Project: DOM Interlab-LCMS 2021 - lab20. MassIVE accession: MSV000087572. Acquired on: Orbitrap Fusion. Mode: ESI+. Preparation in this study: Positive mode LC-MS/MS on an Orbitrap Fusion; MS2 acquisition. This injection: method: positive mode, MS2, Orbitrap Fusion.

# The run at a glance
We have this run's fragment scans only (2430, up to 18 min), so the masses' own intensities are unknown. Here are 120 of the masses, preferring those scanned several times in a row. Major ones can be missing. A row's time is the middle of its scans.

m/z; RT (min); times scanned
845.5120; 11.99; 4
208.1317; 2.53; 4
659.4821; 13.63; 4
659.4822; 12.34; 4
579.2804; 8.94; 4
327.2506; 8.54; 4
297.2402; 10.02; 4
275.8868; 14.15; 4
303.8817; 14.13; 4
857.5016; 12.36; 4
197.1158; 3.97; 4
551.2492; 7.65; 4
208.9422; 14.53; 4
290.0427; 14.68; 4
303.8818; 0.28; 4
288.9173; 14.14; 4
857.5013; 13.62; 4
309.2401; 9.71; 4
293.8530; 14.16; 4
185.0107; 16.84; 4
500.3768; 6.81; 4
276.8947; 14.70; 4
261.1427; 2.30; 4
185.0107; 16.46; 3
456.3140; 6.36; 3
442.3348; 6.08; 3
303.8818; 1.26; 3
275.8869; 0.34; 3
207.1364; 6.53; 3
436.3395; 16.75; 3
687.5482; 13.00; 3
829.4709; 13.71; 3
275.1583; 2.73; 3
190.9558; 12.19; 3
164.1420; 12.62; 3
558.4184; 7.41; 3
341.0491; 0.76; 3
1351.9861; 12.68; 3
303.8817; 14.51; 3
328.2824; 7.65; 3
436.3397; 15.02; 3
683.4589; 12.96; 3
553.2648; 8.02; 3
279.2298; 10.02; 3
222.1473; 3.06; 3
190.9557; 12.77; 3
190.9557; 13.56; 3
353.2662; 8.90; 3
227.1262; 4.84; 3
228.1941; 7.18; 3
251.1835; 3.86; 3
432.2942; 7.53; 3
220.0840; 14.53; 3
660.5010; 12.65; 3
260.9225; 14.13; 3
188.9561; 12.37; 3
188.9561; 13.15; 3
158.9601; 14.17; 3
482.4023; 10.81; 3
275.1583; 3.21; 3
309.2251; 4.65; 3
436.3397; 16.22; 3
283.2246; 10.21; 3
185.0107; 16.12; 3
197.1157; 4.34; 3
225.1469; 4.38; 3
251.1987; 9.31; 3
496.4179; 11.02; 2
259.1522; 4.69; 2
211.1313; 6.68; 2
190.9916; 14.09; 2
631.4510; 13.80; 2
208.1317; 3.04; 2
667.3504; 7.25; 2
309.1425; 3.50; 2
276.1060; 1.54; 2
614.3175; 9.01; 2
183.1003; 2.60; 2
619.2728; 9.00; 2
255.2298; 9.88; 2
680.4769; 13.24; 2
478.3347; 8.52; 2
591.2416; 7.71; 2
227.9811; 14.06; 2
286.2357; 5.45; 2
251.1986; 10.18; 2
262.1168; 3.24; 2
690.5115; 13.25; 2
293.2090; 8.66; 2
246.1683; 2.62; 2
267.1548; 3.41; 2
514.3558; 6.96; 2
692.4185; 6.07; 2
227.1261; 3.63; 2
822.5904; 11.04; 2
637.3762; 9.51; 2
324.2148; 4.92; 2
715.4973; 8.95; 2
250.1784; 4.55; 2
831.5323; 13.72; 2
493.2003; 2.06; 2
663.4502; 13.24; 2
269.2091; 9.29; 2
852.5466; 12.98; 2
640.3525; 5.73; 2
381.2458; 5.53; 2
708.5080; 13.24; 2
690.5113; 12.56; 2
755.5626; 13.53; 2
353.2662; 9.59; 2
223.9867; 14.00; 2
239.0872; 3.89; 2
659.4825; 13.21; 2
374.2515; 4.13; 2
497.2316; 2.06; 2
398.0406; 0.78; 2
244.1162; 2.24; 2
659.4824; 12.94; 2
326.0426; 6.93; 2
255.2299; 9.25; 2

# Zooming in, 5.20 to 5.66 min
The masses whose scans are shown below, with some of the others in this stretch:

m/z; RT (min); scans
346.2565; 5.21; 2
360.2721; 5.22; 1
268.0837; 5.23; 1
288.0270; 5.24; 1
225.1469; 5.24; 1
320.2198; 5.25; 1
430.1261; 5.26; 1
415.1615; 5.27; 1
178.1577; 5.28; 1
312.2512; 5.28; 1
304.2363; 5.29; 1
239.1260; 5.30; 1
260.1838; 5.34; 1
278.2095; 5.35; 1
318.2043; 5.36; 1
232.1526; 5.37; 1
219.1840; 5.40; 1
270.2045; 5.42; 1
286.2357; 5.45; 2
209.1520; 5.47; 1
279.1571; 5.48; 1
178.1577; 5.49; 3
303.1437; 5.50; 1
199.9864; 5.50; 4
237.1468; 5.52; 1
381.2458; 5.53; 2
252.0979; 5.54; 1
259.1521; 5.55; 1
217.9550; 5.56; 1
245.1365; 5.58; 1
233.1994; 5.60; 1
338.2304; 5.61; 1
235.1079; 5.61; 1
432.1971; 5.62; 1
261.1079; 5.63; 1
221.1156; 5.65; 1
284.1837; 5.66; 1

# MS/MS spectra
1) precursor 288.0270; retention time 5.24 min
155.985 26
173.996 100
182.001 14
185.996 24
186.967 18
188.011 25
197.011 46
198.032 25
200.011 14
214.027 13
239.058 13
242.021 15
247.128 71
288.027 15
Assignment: Neutral losses: CH2O2 to 242.021, C2H2O3 to 214.027, C5H8O4 to 155.985.

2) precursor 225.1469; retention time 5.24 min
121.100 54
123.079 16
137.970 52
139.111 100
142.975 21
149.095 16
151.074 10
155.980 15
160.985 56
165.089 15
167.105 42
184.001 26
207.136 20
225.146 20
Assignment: C13H21O3+; most likely C13H20O3 as [M+H]+. No structure assigned. (p = 0.89).
Peak assignments: 225.146 C13H21O3+ (precursor) | 207.136 C13H19O2+ loss of H2O | 167.105 C10H15O2+ loss of C3H6O | 165.089 C10H13O2+ loss of C3H8O | 151.074 C9H11O2+ loss of C4H10O | 149.095 C10H13O+ loss of C3H8O2 | 139.111 C9H15O+ loss of C4H6O2 | 123.079 C8H11O+ | 121.100 C9H13+

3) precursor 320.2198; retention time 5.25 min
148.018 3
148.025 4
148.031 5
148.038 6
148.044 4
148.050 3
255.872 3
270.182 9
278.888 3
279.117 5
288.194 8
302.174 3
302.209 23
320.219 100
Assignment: C19H30NO3+; most likely C19H29NO3 as [M+H]+. No structure assigned. (p = 0.79).
Chance of each structure for C19H29NO3 [M+H]+: Dihydrotetrabenazine, COc1cc2c(cc1OC)C1CC(O)C(CC(C)C)CN1CC2: 0.24 | COc1cc2c(cc1CO)C1CC(O)C(CC(C)C)CN1CC2: 0.07 | CC(C)CC1CN2CCc3cc(CO)c(CO)cc3C2CC1O: 0.04 | something else: 0.65
Peak assignments: 320.219 C19H30NO3+ (precursor) | 302.209 C19H28NO2+ loss of H2O | 288.194 C18H26NO2+ loss of CH4O | 270.182 C18H24NO+ | 148.050 C9H8O2+• | 148.038 C8H6NO2+

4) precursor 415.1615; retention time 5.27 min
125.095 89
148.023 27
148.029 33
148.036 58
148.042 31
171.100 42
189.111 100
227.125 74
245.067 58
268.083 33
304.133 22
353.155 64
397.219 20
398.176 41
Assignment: Small ions: 171.100 C9H15O3+, 125.095 C8H13O+.

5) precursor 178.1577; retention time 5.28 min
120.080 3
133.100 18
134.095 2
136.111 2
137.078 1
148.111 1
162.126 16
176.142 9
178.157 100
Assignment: C12H20N+; most likely C12H19N as [M+H]+. No structure assigned. (p = 0.98).
Chance of each structure for C12H19N [M+H]+: 2,6-Diisopropylaniline, CC(C)c1cccc(C(C)C)c1N: 0.31 | something else: 0.69
Peak assignments: 178.157 C12H20N+ (precursor) | 162.126 C11H16N+ loss of CH4 | 148.111 C10H14N+ loss of C2H6 | 136.111 C9H14N+ loss of C3H6 | 134.095 C9H12N+ loss of C3H8 | 133.100 C10H13+ loss of C2H7N | 120.080 C8H10N+ loss of C4H10

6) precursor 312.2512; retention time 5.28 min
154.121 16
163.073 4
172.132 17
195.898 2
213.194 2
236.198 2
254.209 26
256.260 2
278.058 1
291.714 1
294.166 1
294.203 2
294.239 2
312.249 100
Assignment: Composition C18H34NO3+; not identified further. (p = 0.98).
Peak assignments: 312.249 C18H34NO3+ (precursor) | 294.239 C18H32NO2+ loss of H2O | 256.260 C16H34NO+ loss of C2O2 | 254.209 C15H28NO2+ loss of C3H6O | 236.198 C15H26NO+ loss of C3H8O2 | 172.132 C9H18NO2+ | 163.073 C10H11O2+ | 154.121 C9H16NO+

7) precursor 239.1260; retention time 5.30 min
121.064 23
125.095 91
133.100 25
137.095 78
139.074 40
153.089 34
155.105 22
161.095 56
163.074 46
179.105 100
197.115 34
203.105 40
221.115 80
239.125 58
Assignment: C13H19O4+; most likely C13H18O4 as [M+H]+. No structure assigned. (p = 0.91).
Peak assignments: 239.125 C13H19O4+ (precursor) | 221.115 C13H17O3+ loss of H2O | 203.105 C13H15O2+ loss of 2 H2O | 197.115 C11H17O3+ loss of C2H2O | 179.105 C11H15O2+ loss of C2H4O2 | 163.074 C10H11O2+ loss of C3H8O2 | 161.095 C11H13O+ loss of C2H6O3 | 155.105 C9H15O2+ loss of C4H4O2 | 153.089 C9H13O2+ loss of C4H6O2 | 139.074 C8H11O2+ | 137.095 C9H13O+ | 133.100 C10H13+ | 125.095 C8H13O+ | 121.064 C8H9O+

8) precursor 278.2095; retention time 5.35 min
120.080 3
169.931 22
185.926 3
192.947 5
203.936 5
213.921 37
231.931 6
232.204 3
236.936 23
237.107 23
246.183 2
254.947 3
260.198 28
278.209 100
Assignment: Neutral losses: H2O to 260.198. Small ions: 120.080 C8H10N+.

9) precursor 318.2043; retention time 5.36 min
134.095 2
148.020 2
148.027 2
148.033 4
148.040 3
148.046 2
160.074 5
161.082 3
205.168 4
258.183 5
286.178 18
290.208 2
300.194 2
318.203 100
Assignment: Composition C19H28NO3+; not identified further. (p = 0.91).
Peak assignments: 318.203 C19H28NO3+ (precursor) | 300.194 C19H26NO2+ loss of H2O | 290.208 C18H28NO2+ loss of CO | 286.178 C18H24NO2+ loss of CH4O | 258.183 C17H24NO+ loss of C2H4O2 | 161.082 C10H11NO+• | 160.074 C10H10NO+ | 134.095 C9H12N+

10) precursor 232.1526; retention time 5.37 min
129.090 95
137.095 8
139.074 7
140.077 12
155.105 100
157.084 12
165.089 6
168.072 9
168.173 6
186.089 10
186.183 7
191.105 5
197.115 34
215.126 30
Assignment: Composition C11H22NO4+; not identified further. (p = 1.00).
Peak assignments: 215.126 C11H19O4+ loss of NH3 | 197.115 C11H17O3+ loss of H2O + NH3 | 165.089 C10H13O2+ | 157.084 C8H13O3+ loss of C3H9NO | 155.105 C9H15O2+ loss of C2H7NO2 | 139.074 C8H11O2+ | 137.095 C9H13O+ | 129.090 C7H13O2+

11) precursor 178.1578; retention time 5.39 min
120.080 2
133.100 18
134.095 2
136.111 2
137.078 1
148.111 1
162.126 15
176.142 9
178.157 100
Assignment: Composition C12H20N+; not identified further. (p = 1.00). Likely class: Benzene and substituted derivatives.
Peak assignments: 178.157 C12H20N+ (precursor) | 162.126 C11H16N+ loss of CH4 | 148.111 C10H14N+ loss of C2H6 | 136.111 C9H14N+ loss of C3H6 | 134.095 C9H12N+ loss of C3H8 | 133.100 C10H13+ loss of C2H7N | 120.080 C8H10N+ loss of C4H10

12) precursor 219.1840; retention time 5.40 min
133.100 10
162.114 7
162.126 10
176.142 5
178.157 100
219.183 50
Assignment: Formula candidates: C14H23N2+ 0.81. The first would be C14H22N2 as [M+H]+. If C14H23N2+: fragments: 178.157 C12H20N+, 176.142 C12H18N+, 162.126 C11H16N+, 133.100 C10H13+.

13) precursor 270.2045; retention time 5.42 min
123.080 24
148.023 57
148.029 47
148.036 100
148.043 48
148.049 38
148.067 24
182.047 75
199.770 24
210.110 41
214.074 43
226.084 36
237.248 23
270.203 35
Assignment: Small ions: 123.080 C8H11O+.

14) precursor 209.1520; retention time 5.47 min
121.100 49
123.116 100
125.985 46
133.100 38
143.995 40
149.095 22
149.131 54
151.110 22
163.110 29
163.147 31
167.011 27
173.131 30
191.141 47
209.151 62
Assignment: Composition C13H21O2+; not identified further. (p = 1.00).
Peak assignments: 209.151 C13H21O2+ (precursor) | 191.141 C13H19O+ loss of H2O | 173.131 C13H17+ loss of 2 H2O | 163.147 C12H19+ loss of CH2O2 | 163.110 C11H15O+ loss of C2H6O | 151.110 C10H15O+ loss of C3H6O | 149.131 C11H17+ loss of C2H4O2 | 149.095 C10H13O+ loss of C3H8O | 133.100 C10H13+ loss of C3H8O2 | 123.116 C9H15+ loss of C4H6O2 | 121.100 C9H13+ loss of C4H8O2

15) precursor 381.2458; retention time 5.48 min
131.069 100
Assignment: Ion formula probably C18H37O8+. (p = 0.61).
Chance of each structure for C18H36O8 [M+H]+: CC(O)COC(C)COC(C)COC(C)COC(C)COC(C)C(=O)O (in silico): 0.13 | something else: 0.87
Peak assignments: 131.069 C6H11O3+

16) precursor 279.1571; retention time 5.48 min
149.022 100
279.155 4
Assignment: C16H23O4+; most likely C16H22O4 as [M+H]+. No structure assigned. (p = 0.82).
Peak assignments: 279.155 C16H23O4+ (precursor) | 149.022 C8H5O3+

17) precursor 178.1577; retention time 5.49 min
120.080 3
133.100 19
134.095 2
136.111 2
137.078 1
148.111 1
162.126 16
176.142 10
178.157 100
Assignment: C12H20N+; most likely C12H19N as [M+H]+. No structure assigned. (p = 0.98). Likely class: Benzene and substituted derivatives.
Chance of each structure for C12H19N [M+H]+: 2,6-Diisopropylaniline, CC(C)c1cccc(C(C)C)c1N: 0.31 | something else: 0.69
Peak assignments: 178.157 C12H20N+ (precursor) | 162.126 C11H16N+ loss of CH4 | 148.111 C10H14N+ loss of C2H6 | 136.111 C9H14N+ loss of C3H6 | 134.095 C9H12N+ loss of C3H8 | 133.100 C10H13+ loss of C2H7N | 120.080 C8H10N+ loss of C4H10

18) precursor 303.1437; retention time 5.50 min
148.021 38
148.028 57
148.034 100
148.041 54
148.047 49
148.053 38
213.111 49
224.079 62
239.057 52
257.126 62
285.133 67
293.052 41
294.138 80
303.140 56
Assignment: Neutral losses: H2O to 285.133.

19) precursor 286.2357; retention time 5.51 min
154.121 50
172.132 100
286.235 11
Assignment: C16H32NO3+; most likely C16H31NO3 as [M+H]+. No structure assigned. (p = 0.88).
Peak assignments: 286.235 C16H32NO3+ (precursor) | 172.132 C9H18NO2+ | 154.121 C9H16NO+

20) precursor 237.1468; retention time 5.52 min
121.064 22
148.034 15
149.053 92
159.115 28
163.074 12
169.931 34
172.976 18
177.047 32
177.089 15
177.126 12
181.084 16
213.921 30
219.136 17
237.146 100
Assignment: C14H21O3+; most likely C14H20O3 as [M+H]+. No structure assigned.

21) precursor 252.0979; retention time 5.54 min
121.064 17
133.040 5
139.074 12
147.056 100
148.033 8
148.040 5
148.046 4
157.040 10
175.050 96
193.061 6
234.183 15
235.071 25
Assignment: C10H19ClNO4+; most likely C10H15ClO4 as [M+NH4]+. No structure assigned. (p = 0.93).
Peak assignments: 235.071 C10H16ClO4+ loss of NH3 | 193.061 C8H14ClO3+ loss of C2H5NO | 175.050 C8H12ClO2+ loss of C2H7NO2 | 157.040 C8H10ClO+ | 147.056 C7H12ClO+ | 139.074 C8H11O2+ | 133.040 C6H10ClO+ | 121.064 C8H9O+

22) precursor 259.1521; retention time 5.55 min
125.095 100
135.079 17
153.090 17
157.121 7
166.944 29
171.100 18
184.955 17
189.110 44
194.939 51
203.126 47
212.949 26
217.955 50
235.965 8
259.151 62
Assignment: Ion formula probably C13H23O5+. (p = 0.56).
Peak assignments: 259.151 C13H23O5+ (precursor) | 203.126 C10H19O4+ loss of C3H4O | 189.110 C9H17O4+ loss of C4H6O | 171.100 C9H15O3+ loss of C4H8O2 | 157.121 C9H17O2+ | 153.090 C9H13O2+ | 135.079 C9H11O+ | 125.095 C8H13O+

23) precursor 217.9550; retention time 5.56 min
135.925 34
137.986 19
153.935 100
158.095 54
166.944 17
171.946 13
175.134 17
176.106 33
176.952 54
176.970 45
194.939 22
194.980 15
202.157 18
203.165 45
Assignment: Likely inorganic or metal-containing ion. (p = 0.80)

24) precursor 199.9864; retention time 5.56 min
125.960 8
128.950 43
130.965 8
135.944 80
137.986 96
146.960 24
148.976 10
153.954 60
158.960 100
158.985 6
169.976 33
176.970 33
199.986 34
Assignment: Likely inorganic or metal-containing ion. (p = 0.80)

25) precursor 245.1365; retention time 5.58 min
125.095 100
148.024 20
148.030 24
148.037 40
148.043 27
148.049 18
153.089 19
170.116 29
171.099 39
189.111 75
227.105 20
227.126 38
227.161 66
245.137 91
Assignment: Ion formula probably C12H21O5+.

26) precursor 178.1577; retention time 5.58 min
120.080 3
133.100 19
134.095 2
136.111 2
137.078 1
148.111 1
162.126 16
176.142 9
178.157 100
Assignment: C12H20N+; most likely C12H19N as [M+H]+. No structure assigned. (p = 0.98). Likely class: Benzene and substituted derivatives.
Chance of each structure for C12H19N [M+H]+: 2,6-Diisopropylaniline, CC(C)c1cccc(C(C)C)c1N: 0.31 | something else: 0.69
Peak assignments: 178.157 C12H20N+ (precursor) | 162.126 C11H16N+ loss of CH4 | 148.111 C10H14N+ loss of C2H6 | 136.111 C9H14N+ loss of C3H6 | 134.095 C9H12N+ loss of C3H8 | 133.100 C10H13+ loss of C2H7N | 120.080 C8H10N+ loss of C4H10

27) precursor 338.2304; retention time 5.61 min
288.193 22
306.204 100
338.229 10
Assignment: Tentatively CCCCCC(O)C=Cc1ocnc1CCCCCCC(=O)OC (C19H31NO4, [M+H]+). (p = 0.51).
Chance of each structure for C19H31NO4 [M+H]+: CCCCCC(O)C=Cc1ocnc1CCCCCCC(=O)OC: 0.51 | something else: 0.49
Peak assignments: 338.229 C19H32NO4+ (precursor) | 306.204 C18H28NO3+ loss of CH4O | 288.193 C18H26NO2+

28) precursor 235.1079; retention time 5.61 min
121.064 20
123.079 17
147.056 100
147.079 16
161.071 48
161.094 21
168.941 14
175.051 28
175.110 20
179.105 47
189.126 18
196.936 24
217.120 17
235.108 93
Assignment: Small ions: 147.079 C10H11O+, 123.079 C8H11O+, 121.064 C8H9O+. Formula candidates: C12H20KO2+ 0.11.

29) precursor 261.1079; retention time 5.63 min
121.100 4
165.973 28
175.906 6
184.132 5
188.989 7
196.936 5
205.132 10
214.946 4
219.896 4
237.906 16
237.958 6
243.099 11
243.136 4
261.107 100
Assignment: Composition C13H18NaO4+; not identified further. This ion alone may not settle the call.

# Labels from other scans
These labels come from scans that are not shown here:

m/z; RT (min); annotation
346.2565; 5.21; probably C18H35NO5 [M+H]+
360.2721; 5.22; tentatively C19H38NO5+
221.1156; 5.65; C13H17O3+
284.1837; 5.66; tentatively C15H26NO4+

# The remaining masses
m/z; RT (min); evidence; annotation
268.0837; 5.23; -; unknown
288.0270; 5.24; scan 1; unknown
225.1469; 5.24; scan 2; probably C13H20O3 [M+H]+
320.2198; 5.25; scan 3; probably C19H29NO3 [M+H]+
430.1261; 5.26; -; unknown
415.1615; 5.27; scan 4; unknown
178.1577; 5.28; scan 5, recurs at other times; probably C12H19N [M+H]+ (perhaps background, or a peak's tail)
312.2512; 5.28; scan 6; C18H34NO3+
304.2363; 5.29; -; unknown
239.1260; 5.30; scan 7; probably C13H18O4 [M+H]+
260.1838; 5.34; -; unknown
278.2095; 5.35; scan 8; unknown
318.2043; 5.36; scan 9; C19H28NO3+
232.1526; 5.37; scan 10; C11H22NO4+
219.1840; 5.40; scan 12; unknown
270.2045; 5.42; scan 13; unknown
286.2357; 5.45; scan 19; probably C16H31NO3 [M+H]+
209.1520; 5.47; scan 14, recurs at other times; C13H21O2+ (perhaps background, or a peak's tail)
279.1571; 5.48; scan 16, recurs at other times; probably C16H22O4 [M+H]+ (perhaps background, or a peak's tail)
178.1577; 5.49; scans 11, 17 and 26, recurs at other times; probably C12H19N [M+H]+ (perhaps background, or a peak's tail)
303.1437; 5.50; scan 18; unknown
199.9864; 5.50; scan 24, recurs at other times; probably an inorganic or metal-containing ion (perhaps background, or a peak's tail)
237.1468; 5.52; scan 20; probably C14H20O3 [M+H]+
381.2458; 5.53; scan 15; tentatively C18H37O8+
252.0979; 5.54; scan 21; probably C10H15ClO4 [M+NH4]+
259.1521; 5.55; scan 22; tentatively C13H23O5+
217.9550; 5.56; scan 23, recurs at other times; probably an inorganic or metal-containing ion (perhaps background, or a peak's tail)
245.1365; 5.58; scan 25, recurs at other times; tentatively C12H21O5+ (perhaps background, or a peak's tail)
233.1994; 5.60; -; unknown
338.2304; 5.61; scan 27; tentatively CCCCCC(O)C=Cc1ocnc1CCCCCCC(=O)OC, C19H31NO4 [M+H]+
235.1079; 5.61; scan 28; unknown
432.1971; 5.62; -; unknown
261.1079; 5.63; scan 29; probably C13H18NaO4+